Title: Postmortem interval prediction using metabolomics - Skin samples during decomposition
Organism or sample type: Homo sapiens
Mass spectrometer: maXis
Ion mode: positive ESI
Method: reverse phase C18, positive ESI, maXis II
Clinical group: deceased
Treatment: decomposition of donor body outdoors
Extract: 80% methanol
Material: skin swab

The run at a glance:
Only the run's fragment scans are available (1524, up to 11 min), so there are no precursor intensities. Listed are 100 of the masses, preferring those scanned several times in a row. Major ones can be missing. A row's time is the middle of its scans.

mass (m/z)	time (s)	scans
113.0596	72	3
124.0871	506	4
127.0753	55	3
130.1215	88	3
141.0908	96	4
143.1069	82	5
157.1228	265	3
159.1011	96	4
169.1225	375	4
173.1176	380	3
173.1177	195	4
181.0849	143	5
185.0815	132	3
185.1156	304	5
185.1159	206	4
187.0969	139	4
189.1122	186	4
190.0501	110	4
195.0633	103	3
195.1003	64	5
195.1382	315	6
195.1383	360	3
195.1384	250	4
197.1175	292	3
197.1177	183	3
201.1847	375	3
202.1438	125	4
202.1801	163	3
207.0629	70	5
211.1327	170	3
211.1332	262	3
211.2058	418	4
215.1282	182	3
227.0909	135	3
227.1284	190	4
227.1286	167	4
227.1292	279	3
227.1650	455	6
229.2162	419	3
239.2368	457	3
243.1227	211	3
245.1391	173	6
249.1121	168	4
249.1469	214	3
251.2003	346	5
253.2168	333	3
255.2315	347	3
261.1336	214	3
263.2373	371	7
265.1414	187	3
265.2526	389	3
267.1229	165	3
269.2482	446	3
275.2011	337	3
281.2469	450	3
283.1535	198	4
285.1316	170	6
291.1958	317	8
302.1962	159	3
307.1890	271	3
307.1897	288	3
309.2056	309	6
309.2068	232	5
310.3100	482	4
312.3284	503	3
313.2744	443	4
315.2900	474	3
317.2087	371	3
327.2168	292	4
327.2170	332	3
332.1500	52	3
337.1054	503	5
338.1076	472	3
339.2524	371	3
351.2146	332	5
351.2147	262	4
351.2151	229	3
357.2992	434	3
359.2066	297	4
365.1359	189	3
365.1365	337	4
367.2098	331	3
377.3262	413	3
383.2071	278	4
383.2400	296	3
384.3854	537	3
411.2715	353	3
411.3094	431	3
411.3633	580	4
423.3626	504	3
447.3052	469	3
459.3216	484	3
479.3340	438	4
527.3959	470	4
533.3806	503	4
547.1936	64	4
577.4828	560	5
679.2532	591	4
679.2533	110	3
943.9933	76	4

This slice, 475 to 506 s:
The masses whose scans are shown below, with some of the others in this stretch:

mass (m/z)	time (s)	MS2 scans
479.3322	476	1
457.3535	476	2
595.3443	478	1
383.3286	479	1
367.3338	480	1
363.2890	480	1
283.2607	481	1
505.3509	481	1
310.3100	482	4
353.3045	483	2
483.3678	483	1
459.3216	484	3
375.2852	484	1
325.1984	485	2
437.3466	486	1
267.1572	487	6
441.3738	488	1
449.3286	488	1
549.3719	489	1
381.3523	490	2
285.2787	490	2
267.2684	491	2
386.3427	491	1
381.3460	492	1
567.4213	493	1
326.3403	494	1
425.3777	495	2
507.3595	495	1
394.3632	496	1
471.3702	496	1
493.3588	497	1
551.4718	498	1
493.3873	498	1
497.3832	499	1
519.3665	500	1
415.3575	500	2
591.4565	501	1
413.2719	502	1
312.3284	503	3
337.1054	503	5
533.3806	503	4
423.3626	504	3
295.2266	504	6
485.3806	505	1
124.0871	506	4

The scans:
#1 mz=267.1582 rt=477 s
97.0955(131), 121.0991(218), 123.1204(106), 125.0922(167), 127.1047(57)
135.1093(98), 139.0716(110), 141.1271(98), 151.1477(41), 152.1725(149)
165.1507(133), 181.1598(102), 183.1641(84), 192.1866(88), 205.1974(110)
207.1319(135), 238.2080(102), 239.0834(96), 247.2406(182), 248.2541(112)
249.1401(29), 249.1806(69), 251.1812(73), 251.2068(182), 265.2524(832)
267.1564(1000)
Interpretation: Tentative composition C15H23O4+. A better scan would help confirm this. Much of the strong signal is not assigned to this ion.

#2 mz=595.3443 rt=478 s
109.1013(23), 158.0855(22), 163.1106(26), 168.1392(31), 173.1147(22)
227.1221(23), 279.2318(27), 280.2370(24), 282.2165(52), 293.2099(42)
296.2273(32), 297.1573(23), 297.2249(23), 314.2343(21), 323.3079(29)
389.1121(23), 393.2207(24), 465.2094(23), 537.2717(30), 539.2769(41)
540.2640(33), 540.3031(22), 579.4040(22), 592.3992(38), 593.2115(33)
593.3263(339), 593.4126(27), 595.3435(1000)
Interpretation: Tentative composition C30H52NaO10+. This ion alone may not settle the call.

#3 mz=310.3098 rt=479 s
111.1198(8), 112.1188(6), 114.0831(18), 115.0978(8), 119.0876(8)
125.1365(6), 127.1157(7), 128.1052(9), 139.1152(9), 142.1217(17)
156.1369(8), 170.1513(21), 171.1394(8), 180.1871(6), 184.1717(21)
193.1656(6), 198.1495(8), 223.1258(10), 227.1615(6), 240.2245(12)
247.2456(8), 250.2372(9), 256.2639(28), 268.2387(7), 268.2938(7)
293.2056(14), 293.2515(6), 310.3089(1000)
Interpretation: Tentative composition C20H40NO+.

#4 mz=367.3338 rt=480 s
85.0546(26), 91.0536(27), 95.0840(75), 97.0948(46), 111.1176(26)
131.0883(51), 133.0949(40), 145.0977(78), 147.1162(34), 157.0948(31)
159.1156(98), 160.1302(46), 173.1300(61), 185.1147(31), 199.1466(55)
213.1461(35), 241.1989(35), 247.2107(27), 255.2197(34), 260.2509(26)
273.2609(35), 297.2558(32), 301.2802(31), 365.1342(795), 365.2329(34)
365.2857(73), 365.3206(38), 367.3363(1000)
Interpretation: Tentative composition C27H43+. A better scan would help confirm this.

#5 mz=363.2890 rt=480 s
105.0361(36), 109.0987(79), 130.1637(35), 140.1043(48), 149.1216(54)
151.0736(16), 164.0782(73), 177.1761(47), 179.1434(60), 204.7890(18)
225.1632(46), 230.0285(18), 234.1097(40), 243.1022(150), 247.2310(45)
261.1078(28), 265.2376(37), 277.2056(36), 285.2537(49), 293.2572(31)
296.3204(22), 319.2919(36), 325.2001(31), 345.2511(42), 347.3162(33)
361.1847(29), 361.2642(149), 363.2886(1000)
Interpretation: The ion is C21H40NaO3+. This ion alone may not settle the call.

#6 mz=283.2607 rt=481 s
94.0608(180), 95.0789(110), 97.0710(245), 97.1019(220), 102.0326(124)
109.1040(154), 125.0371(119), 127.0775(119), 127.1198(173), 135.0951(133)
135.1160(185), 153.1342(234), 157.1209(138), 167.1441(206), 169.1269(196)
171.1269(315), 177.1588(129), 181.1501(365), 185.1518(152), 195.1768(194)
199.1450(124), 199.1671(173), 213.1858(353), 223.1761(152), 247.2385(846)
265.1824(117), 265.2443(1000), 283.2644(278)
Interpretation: Tentative composition C18H35O2+. A better scan would help confirm this. Much of the strong signal is not assigned to this ion.

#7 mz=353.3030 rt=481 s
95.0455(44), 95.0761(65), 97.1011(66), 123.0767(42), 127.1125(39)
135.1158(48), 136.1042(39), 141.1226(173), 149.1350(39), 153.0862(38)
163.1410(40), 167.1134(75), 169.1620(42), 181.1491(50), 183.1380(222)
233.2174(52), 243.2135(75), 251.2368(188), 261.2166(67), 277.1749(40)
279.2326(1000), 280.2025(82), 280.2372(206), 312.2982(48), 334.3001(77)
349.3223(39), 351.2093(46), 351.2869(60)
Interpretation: Tentative composition C22H41O3+.
Peak formulas, by exact mass: 97.1011 C7H13+ | 135.1158 C10H15+ | 183.1380 C11H19O2+ | 251.2368 C17H31O+ | 279.2326 C18H31O2+

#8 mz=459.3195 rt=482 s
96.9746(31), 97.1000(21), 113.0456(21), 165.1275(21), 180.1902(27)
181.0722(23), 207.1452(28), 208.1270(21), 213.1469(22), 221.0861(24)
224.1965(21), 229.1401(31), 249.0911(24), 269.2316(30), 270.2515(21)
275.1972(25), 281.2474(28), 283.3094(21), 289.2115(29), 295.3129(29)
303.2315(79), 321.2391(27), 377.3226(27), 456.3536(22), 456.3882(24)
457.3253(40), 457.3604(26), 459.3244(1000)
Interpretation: By mass alone: 97.1000 C7H13+.

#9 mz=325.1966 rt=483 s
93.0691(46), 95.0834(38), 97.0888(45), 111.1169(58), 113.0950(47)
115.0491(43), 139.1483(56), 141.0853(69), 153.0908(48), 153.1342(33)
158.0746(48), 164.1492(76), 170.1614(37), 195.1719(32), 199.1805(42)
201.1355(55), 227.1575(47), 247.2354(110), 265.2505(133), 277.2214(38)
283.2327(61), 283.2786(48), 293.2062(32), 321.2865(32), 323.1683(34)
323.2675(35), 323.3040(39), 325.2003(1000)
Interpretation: By mass alone: 139.1483 C10H19+, 115.0491 C4H7N2O2+, 111.1169 C8H15+.

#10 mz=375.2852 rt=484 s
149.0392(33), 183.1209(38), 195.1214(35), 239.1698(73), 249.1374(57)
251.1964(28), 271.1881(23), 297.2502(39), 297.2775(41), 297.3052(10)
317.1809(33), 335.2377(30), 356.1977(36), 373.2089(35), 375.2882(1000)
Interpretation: The ion is C22H40NaO3+. This ion alone may not settle the call.

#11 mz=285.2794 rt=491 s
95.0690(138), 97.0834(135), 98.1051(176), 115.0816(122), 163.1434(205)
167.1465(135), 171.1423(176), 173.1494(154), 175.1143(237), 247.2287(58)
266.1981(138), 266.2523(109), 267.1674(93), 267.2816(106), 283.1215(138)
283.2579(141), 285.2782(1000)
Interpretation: Tentative composition C18H37O2+. A better scan would help confirm this. Much of the strong signal is not assigned to this ion.

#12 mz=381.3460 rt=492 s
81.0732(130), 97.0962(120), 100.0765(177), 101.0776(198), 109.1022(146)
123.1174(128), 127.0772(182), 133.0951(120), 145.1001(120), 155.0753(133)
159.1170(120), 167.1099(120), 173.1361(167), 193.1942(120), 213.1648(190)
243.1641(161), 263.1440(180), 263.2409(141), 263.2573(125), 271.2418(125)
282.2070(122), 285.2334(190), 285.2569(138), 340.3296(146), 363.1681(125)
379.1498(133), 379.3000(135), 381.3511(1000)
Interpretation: Tentative composition C28H45+. A better scan would help confirm this. Much of the strong signal is not assigned to this ion.

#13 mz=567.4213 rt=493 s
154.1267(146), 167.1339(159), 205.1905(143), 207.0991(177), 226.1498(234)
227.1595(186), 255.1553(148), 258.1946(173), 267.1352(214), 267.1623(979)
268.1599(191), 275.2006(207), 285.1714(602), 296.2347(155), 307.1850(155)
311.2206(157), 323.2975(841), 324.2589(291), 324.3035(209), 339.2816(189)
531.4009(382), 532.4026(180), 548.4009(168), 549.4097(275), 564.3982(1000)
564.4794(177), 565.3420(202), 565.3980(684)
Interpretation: Losses from the precursor: H2O to 549.4097, 2 H2O to 531.4009.

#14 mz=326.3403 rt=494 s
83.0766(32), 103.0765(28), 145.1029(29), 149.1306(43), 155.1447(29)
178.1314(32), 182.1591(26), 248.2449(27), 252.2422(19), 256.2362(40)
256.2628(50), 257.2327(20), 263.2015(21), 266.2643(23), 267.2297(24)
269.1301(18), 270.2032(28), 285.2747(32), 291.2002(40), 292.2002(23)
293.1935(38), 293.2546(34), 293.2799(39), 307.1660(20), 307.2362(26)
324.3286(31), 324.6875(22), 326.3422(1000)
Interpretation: Tentative composition C21H44NO+. A better scan would help confirm this.

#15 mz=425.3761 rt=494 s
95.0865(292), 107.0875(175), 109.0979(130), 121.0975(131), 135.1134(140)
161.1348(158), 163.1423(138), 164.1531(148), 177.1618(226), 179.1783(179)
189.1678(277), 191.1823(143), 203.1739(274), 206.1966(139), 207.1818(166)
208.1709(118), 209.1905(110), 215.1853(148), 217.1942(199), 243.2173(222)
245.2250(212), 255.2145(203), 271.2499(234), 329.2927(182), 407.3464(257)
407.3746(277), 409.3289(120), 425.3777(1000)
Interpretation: The ion is C30H49O+. Much of the strong signal is not assigned to this ion.

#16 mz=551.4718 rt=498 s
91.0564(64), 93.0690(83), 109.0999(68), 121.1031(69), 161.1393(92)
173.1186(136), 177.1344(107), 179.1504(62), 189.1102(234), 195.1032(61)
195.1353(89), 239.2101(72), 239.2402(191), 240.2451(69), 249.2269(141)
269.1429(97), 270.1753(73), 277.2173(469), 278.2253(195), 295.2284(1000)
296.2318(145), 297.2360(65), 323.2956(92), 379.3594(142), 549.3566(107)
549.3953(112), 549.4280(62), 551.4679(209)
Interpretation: Tentative composition C34H63O5+. A better scan would help confirm this.
Peak formulas, by exact mass: 93.0690 C7H9+ | 109.0999 C8H13+ | 121.1031 C9H13+ | 173.1186 C9H17O3+ | 189.1102 C9H17O4+ | 195.1032 C11H15O3+ | 277.2173 C18H29O2+ | 295.2284 C18H31O3+ | 323.2956 C21H39O2+ | 379.3594 C25H47O2+ | 551.4679 precursor

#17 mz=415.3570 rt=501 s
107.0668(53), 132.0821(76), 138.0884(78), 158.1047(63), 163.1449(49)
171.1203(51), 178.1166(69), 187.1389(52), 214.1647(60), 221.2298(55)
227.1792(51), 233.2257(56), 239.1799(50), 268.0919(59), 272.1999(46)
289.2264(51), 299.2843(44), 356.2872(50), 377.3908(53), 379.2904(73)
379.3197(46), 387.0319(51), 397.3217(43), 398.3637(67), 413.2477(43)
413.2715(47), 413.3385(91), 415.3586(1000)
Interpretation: Tentative composition C28H47O2+. A better scan would help confirm this.

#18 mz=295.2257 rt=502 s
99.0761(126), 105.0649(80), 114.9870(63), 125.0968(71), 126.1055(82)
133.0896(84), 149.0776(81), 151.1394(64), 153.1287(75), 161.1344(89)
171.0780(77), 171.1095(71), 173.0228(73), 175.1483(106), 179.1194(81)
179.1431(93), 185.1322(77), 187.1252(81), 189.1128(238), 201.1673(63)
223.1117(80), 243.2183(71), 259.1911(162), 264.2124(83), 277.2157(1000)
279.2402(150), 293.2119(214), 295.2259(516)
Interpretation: The ion is C18H31O3+.
Peak formulas, by exact mass: 125.0968 C8H13O+ | 153.1287 C10H17O+ | 161.1344 C12H17+ | 175.1483 C13H19+ | 179.1431 C12H19O+ | 277.2157 C18H29O2+ | 295.2259 precursor

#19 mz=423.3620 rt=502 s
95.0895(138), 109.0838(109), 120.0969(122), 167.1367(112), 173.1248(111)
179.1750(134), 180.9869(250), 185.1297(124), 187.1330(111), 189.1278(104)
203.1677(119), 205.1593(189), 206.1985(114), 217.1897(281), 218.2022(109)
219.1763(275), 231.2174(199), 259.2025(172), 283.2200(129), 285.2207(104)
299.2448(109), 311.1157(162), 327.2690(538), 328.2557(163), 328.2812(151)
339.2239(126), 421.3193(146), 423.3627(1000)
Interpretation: Tentative composition C30H47O+. A better scan would help confirm this. Much of the strong signal is not assigned to this ion.

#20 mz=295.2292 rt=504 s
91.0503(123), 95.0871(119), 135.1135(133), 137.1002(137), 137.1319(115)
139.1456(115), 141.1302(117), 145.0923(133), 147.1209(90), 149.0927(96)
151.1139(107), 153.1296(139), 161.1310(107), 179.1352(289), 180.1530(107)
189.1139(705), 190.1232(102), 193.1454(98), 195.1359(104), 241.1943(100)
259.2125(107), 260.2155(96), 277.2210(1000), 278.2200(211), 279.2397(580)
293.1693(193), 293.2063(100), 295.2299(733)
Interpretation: Tentative composition C18H31O3+. A better scan would help confirm this. Much of the strong signal is not assigned to this ion.

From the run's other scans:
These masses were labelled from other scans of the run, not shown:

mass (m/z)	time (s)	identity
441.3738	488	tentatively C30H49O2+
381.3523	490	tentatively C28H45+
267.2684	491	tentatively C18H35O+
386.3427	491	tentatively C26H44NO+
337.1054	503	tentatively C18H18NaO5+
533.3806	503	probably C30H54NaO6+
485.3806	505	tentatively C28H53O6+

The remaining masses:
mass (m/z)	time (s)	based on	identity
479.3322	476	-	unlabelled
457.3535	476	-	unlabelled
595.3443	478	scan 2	tentatively C30H52NaO10+
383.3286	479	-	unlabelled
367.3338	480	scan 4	tentatively C27H43+
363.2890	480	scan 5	probably C21H40NaO3+
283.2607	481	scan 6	tentatively C18H35O2+ (the spectrum may be mixed)
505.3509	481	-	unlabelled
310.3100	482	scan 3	tentatively C20H40NO+
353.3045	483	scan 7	tentatively C22H41O3+
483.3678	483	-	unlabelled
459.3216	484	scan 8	unlabelled
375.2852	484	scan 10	probably C22H40NaO3+
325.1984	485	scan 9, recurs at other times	unlabelled (perhaps background, or a peak's tail)
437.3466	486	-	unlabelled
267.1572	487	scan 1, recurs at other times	tentatively C15H23O4+ (the spectrum may be mixed) (perhaps background, or a peak's tail)
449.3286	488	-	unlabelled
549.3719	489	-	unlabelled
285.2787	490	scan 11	tentatively C18H37O2+ (the spectrum may be mixed)
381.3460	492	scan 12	tentatively C28H45+ (the spectrum may be mixed)
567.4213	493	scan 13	unlabelled
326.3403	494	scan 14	tentatively C21H44NO+
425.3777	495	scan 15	probably C30H49O+ (the spectrum may be mixed)
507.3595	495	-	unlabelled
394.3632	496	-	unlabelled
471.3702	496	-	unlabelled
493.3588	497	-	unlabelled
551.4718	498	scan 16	tentatively C34H63O5+
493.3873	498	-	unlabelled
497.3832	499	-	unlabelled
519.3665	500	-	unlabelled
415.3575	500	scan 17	tentatively C28H47O2+
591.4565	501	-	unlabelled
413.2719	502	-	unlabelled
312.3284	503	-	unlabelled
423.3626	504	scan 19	tentatively C30H47O+ (the spectrum may be mixed)
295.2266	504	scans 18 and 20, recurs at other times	C18H31O3+ (perhaps background, or a peak's tail)
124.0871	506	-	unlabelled